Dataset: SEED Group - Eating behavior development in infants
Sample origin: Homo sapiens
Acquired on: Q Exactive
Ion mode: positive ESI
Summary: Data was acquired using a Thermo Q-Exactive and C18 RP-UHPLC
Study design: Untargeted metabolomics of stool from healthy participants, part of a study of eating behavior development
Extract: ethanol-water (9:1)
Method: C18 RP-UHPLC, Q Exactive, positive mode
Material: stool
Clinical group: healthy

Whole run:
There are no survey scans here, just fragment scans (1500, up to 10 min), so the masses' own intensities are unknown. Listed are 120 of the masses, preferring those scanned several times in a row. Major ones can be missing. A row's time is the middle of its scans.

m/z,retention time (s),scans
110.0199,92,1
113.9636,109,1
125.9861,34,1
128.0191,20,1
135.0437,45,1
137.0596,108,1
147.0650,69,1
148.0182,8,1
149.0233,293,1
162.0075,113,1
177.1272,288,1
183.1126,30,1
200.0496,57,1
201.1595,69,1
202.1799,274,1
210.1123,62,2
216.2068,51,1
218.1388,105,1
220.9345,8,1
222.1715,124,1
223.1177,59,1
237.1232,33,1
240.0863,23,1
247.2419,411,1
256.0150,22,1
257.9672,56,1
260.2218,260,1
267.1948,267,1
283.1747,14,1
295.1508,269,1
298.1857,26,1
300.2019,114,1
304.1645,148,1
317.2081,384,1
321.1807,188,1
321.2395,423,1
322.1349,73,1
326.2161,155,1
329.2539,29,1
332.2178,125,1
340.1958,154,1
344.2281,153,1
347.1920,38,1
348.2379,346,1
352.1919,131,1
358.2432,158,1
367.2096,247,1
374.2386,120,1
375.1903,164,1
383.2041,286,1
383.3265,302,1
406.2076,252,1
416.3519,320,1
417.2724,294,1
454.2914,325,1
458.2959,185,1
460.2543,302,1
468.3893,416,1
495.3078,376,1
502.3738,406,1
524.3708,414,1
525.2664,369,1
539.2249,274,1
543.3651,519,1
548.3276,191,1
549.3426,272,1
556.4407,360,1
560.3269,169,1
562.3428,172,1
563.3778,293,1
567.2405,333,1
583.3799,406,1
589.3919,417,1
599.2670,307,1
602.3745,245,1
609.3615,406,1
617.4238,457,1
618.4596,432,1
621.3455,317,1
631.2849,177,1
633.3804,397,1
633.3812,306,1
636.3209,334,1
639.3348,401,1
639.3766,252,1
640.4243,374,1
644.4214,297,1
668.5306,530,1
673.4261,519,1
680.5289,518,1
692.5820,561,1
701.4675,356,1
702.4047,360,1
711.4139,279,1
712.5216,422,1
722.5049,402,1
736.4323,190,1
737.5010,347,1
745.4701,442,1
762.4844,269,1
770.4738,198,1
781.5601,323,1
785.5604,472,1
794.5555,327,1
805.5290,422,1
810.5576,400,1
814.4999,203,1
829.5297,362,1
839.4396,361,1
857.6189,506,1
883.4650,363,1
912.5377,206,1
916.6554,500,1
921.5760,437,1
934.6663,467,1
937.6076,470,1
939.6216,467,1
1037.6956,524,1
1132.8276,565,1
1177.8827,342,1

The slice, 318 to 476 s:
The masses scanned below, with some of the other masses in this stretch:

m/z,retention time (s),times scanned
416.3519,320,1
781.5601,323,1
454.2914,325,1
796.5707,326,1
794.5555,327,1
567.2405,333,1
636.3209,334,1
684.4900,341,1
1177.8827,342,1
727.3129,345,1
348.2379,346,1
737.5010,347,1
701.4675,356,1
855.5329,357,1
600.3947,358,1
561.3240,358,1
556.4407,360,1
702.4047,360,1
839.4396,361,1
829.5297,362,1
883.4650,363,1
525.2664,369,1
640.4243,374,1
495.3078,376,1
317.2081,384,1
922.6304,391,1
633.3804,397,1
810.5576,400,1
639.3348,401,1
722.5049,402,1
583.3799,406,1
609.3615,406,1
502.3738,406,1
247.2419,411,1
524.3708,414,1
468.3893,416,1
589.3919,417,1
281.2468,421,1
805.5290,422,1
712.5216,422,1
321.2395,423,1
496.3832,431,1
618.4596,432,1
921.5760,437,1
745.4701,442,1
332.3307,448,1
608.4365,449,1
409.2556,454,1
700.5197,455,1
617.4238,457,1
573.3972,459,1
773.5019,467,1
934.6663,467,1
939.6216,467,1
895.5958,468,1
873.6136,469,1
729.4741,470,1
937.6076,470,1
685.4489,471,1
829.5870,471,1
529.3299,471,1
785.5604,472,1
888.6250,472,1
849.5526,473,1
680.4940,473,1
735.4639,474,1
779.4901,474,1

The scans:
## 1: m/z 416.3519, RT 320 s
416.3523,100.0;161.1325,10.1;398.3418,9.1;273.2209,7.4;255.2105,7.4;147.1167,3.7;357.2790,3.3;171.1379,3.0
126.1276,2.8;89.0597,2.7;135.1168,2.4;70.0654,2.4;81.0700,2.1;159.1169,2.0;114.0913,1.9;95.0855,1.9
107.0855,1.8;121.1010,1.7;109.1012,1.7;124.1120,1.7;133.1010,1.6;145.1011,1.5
Formula C27H45NO2, ion [M+H]+. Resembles Tomatidine (CC1CCC2(NC1)OC1CC3C4CCC5CC(O)CCC5(C)C4CCC3(C)C1C2C) but not peak for peak; possibly an isomer. Class: Lipids and lipid-like molecules / Steroids and steroid derivatives.

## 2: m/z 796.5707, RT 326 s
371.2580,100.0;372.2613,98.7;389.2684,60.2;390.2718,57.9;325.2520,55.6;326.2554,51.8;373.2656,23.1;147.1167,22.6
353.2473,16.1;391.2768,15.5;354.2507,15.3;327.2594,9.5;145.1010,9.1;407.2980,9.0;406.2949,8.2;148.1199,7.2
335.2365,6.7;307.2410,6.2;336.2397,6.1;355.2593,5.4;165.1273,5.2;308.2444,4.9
Ion formula probably C48H78NO8+.

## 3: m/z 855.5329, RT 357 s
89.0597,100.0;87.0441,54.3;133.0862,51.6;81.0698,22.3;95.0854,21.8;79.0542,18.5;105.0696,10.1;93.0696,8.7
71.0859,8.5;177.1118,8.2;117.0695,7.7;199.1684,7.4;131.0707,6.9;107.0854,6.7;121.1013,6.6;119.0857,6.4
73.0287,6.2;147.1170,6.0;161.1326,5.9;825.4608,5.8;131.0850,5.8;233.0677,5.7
[M+Na]+ of C40H80O17; best candidate, uncertain: CCCCCCCCCC(=O)OCCOCCOCCOCCOCCOCCOCCOCCOCCOCCOCCOCCOCCOCCOCCO. Likely class: Fatty Acyls. Another ion of the same compound would help confirm this.

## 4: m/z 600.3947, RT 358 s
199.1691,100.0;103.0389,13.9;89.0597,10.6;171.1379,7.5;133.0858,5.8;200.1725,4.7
Likely CCCCCCCCCC(=O)OCCOCCOCCOCCOCCOCCOCCOCCOCC(=O)O (C28H54O12, [M+NH4]+). Likely class: Carboxylic acids and derivatives.
Possible structures for C28H54O12 [M+NH4]+ (probability):
- CCCCCCCCCC(=O)OCCOCCOCCOCCOCCOCCOCCOCCOCC(=O)O, p=78%
- other, p=22%

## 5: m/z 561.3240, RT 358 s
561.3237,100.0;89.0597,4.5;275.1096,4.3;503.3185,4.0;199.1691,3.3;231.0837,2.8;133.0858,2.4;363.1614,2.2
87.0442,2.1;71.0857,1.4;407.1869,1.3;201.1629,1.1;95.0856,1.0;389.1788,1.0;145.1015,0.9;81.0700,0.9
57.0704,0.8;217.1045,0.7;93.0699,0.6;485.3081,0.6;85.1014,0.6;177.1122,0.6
C26H50NaO11+; most likely C26H50O11 as [M+Na]+. No structure assigned. This scan alone may not settle the call.
Possible structures for C26H50O11 [M+Na]+ (probability):
- CCCCCCCCCC(=O)OCCOCCOCCOCCOCCOCCOCCOCC(=O)O, p=39%
- other, p=61%

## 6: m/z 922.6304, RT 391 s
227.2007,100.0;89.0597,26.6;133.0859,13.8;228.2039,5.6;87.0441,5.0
[M+NH4]+ of C44H88O18; a weak lead is CCCCCCCCCCCC(=O)OCCOCCOCCOCCOCCOCCOCCOCCOCCOCCOCCOCCOCCOCCOCCOCCO or something close to it. Likely class: Fatty Acyls.

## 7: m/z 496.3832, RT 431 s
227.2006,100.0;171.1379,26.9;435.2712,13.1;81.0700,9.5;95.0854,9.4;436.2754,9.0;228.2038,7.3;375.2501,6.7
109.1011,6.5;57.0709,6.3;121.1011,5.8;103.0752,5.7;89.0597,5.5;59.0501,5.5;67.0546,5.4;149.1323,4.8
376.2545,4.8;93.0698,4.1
Ion formula probably C25H54NO8+. This spectrum alone may not be enough to confirm it.

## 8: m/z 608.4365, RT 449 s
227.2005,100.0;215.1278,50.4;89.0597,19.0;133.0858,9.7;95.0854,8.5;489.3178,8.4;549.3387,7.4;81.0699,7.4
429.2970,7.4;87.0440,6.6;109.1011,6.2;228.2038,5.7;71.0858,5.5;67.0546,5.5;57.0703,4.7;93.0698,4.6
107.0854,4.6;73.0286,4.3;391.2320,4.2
Small ions: 109.1011 C8H13+, 95.0854 C7H11+, 89.0597 C4H9O2+, 87.0440 C4H7O2+, 81.0699 C6H9+.

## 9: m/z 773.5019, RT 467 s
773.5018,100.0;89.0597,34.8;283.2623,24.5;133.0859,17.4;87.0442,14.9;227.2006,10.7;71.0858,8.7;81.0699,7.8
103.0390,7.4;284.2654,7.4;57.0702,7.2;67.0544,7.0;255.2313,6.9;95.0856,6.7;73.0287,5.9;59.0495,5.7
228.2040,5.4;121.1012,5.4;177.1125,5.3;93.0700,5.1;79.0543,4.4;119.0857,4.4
Ion formula probably C39H74NaO13+. Another ion of the same compound would help confirm this.

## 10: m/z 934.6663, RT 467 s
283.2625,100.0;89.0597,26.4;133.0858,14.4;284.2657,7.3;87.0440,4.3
Likely CCCCCCCCCCCCCCCC(=O)OCCOCCOCCOCCOCCOCCOCCOCCOCCOCCOCCOCCOCCOCCOCCO or a close isomer (C46H92O17, [M+NH4]+). Likely class: Fatty Acyls.

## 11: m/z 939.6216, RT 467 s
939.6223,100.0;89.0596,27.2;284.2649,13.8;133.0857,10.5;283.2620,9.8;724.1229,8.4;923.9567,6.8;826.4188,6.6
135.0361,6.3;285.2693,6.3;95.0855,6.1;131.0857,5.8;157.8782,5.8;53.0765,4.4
Elutes with scan 10, and together they fit one molecule, C46H92O17, as [M+NH4]+ there and [M+Na]+ here. [M+Na]+ of C46H92O17; a weak lead is CCCCCCCCCCCCCCCC(=O)OCCOCCOCCOCCOCCOCCOCCOCCOCCOCCOCCOCCOCCOCCOCCO or something close to it. Likely class: Fatty Acyls. Another ion of the same compound would help confirm this.

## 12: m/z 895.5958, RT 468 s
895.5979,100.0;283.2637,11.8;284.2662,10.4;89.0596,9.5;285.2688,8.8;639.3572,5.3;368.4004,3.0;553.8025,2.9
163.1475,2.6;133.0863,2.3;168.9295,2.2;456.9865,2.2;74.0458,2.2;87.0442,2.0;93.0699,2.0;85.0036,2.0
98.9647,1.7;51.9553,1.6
[M+Na]+ of C44H88O16; a weak lead is CCCCCCCCCCCCCCCC(=O)OCCOCCOCCOCCOCCOCCOCCOCCOCCOCCOCCOCCOCCOCCO or something close to it. Another ion of the same compound would help confirm this.

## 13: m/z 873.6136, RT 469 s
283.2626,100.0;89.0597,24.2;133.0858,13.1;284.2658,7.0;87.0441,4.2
Comes out with scan 12, and together they fit one molecule, C44H88O16, as [M+Na]+ there and [M+H]+ here. [M+H]+ of C44H88O16; a weak lead is CCCCCCCCCCCCCCCC(=O)OCCOCCOCCOCCOCCOCCOCCOCCOCCOCCOCCOCCOCCOCCO or something close to it.

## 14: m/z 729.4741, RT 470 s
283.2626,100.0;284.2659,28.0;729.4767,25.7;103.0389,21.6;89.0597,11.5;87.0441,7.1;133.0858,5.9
C37H70NaO12+; most likely C37H70O12 as [M+Na]+. No structure assigned. Another ion of the same compound would help confirm this.

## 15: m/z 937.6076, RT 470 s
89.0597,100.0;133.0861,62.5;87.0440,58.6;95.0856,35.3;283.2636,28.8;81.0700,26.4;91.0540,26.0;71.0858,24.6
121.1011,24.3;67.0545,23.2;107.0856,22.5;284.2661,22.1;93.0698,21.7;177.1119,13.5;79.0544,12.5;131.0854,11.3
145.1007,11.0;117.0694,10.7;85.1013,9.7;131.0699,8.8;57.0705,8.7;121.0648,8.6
Small ions: 95.0856 C7H11+, 91.0540 C7H7+, 89.0597 C4H9O2+, 87.0440 C4H7O2+, 81.0700 C6H9+.

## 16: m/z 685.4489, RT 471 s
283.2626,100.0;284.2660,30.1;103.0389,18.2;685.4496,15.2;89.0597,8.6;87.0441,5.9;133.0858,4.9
C35H66NaO11+; most likely C35H66O11 as [M+Na]+. No structure assigned. Another ion of the same compound would help confirm this.

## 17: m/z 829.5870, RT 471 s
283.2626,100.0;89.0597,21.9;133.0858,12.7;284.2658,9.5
[M+H]+ of C42H84O15; a weak lead is CCCCCCCCCCCCCCCC(=O)OCCOCCOCCOCCOCCOCCOCCOCCOCCOCCOCCOCCOCCO or something close to it.

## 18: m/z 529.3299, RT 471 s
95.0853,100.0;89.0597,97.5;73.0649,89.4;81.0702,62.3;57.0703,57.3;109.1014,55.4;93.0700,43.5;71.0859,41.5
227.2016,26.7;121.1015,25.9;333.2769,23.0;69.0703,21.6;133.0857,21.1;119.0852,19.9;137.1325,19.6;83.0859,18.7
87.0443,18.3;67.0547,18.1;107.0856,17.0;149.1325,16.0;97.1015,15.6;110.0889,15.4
Small ions: 95.0853 C7H11+, 89.0597 C4H9O2+, 81.0702 C6H9+, 73.0649 C4H9O+, 57.0703 C4H9+.

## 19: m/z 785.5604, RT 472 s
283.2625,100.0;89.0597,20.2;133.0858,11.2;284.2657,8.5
Likely CCCCCCCCCCCCCCCC(=O)OCCOCCOCCOCCOCCOCCOCCOCCOCCOCCOCCOCCO or a close isomer (C40H80O14, [M+H]+).

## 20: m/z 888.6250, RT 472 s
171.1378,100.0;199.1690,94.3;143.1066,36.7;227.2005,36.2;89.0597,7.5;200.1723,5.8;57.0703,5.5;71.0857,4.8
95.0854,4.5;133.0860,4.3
C44H90NO16+; most likely C44H86O16 as [M+NH4]+. No structure assigned.

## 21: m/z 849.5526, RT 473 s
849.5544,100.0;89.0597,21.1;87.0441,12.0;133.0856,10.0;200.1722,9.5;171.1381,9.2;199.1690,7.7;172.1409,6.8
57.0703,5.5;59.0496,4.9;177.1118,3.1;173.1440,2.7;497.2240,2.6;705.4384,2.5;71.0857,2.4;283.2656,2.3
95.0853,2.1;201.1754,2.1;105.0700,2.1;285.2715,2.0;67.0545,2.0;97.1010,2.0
[M+Na]+ of C42H82O15; a weak lead is CCCCCCCCCC(=O)OCCOCCOCCOCCOCCOCCOCCOCCOCCOCCOCCOCCOC(=O)CCCCCCC or something close to it. Another ion of the same compound would help confirm this.

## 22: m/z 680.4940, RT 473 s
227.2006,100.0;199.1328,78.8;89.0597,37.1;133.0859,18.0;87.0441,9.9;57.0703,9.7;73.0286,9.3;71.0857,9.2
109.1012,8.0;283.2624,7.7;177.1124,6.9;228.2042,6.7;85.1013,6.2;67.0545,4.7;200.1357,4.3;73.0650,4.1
Elutes with scan 16, and the two masses fit one molecule, C35H66O11, as [M+Na]+ there and [M+NH4]+ here. The ion is then C35H70NO11+.

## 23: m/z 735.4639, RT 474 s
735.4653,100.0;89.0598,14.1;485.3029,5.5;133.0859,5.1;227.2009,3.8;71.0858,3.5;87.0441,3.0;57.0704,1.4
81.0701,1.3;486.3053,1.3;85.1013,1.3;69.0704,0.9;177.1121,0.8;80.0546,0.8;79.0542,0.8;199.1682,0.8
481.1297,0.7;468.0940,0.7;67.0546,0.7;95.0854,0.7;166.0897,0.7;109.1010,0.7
Small ions: 89.0598 C4H9O2+, 87.0441 C4H7O2+, 81.0701 C6H9+, 71.0858 C5H11+, 57.0704 C4H9+.

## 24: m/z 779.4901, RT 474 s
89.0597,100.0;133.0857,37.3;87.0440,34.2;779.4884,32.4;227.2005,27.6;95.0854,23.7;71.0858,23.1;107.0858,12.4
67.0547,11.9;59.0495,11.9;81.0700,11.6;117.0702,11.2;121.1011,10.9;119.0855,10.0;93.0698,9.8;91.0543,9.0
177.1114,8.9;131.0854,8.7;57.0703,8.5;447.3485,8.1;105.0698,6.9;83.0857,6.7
Small ions: 107.0858 C8H11+, 95.0854 C7H11+, 89.0597 C4H9O2+, 87.0440 C4H7O2+, 71.0858 C5H11+.

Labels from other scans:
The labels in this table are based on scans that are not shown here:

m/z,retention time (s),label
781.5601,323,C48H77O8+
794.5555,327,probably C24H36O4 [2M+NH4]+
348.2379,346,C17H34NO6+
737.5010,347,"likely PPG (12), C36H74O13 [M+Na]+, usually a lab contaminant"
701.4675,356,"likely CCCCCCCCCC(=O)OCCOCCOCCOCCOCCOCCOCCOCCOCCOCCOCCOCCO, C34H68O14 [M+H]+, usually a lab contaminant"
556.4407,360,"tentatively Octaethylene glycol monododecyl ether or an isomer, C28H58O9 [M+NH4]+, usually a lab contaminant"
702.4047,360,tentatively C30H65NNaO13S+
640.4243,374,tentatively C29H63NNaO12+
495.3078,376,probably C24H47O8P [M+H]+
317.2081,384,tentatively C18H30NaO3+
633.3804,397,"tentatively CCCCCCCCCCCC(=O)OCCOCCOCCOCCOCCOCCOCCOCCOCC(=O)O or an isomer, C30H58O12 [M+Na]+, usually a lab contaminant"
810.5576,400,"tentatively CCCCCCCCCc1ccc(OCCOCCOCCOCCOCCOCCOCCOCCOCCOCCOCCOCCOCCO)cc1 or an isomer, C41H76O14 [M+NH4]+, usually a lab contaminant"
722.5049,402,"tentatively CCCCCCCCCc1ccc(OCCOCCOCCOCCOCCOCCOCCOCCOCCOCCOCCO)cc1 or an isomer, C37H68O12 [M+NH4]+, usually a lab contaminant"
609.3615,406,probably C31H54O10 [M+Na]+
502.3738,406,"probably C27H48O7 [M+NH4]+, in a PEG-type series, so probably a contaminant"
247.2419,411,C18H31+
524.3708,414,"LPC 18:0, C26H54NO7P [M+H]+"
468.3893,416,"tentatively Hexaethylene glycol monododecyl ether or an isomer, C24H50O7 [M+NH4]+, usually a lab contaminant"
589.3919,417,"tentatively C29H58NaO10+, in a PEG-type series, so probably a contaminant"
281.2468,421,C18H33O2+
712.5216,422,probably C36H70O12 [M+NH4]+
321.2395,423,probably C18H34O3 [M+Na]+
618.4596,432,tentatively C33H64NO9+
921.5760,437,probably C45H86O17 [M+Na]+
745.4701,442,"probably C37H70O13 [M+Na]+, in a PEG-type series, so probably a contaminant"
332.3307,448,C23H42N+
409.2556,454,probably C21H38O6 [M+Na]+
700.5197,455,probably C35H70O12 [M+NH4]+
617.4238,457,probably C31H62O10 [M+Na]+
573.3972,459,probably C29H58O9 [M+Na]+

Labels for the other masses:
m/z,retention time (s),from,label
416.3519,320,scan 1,"tentatively Tomatidine or an isomer, C27H45NO2 [M+H]+"
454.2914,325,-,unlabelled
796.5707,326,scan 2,tentatively C48H78NO8+
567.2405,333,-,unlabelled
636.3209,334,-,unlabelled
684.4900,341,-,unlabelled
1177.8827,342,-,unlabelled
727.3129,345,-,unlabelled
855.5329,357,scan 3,"tentatively CCCCCCCCCC(=O)OCCOCCOCCOCCOCCOCCOCCOCCOCCOCCOCCOCCOCCOCCOCCO, C40H80O17 [M+Na]+, usually a lab contaminant"
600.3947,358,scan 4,"likely CCCCCCCCCC(=O)OCCOCCOCCOCCOCCOCCOCCOCCOCC(=O)O, C28H54O12 [M+NH4]+, usually a lab contaminant"
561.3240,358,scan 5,"probably C26H50O11 [M+Na]+, in a PEG-type series, so probably a contaminant"
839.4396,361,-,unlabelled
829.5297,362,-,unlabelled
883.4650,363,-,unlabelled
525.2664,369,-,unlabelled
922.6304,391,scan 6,"tentatively CCCCCCCCCCCC(=O)OCCOCCOCCOCCOCCOCCOCCOCCOCCOCCOCCOCCOCCOCCOCCOCCO or an isomer, C44H88O18 [M+NH4]+, usually a lab contaminant"
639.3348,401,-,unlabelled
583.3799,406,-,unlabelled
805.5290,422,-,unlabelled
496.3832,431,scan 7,tentatively C25H54NO8+
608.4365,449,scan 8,unlabelled
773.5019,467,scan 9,tentatively C39H74NaO13+
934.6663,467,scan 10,"likely CCCCCCCCCCCCCCCC(=O)OCCOCCOCCOCCOCCOCCOCCOCCOCCOCCOCCOCCOCCOCCOCCO or an isomer, C46H92O17 [M+NH4]+, usually a lab contaminant"
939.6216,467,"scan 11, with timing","probably [M+Na]+ of the molecule that gives 934.6663 (C46H92O17), usually a lab contaminant"
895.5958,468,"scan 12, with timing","probably [M+Na]+ of the molecule that gives 873.6136 (C44H88O16), usually a lab contaminant"
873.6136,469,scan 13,"tentatively CCCCCCCCCCCCCCCC(=O)OCCOCCOCCOCCOCCOCCOCCOCCOCCOCCOCCOCCOCCOCCO or an isomer, C44H88O16 [M+H]+, usually a lab contaminant"
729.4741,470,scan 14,probably C37H70O12 [M+Na]+
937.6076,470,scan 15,unlabelled
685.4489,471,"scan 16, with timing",probably [M+Na]+ of the molecule that gives 680.4940 (C35H66O11)
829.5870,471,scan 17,"tentatively CCCCCCCCCCCCCCCC(=O)OCCOCCOCCOCCOCCOCCOCCOCCOCCOCCOCCOCCOCCO or an isomer, C42H84O15 [M+H]+, usually a lab contaminant"
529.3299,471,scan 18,unlabelled
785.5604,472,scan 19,"likely CCCCCCCCCCCCCCCC(=O)OCCOCCOCCOCCOCCOCCOCCOCCOCCOCCOCCOCCO or an isomer, C40H80O14 [M+H]+, usually a lab contaminant"
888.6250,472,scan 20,probably C44H86O16 [M+NH4]+
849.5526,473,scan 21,"tentatively CCCCCCCCCC(=O)OCCOCCOCCOCCOCCOCCOCCOCCOCCOCCOCCOCCOC(=O)CCCCCCC or an isomer, C42H82O15 [M+Na]+, usually a lab contaminant"
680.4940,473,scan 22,probably C35H66O11 [M+NH4]+
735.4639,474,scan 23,unlabelled
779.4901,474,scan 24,unlabelled

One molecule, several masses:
- At 467 s, 2 masses probably come from one molecule, likely CCCCCCCCCCCCCCCC(=O)OCCOCCOCCOCCOCCOCCOCCOCCOCCOCCOCCOCCOCCOCCOCCO or an isomer (C46H92O17), usually a lab contaminant: 934.6663 [M+NH4]+ and 939.6216 [M+Na]+.
- At 469 s, 2 masses probably come from one molecule, tentatively CCCCCCCCCCCCCCCC(=O)OCCOCCOCCOCCOCCOCCOCCOCCOCCOCCOCCOCCOCCOCCO or an isomer (C44H88O16), usually a lab contaminant: 873.6136 [M+H]+ and 895.5958 [M+Na]+.
- At 473 s, 2 masses probably come from one molecule, C35H66O11: 680.4940 [M+NH4]+ and 685.4489 [M+Na]+.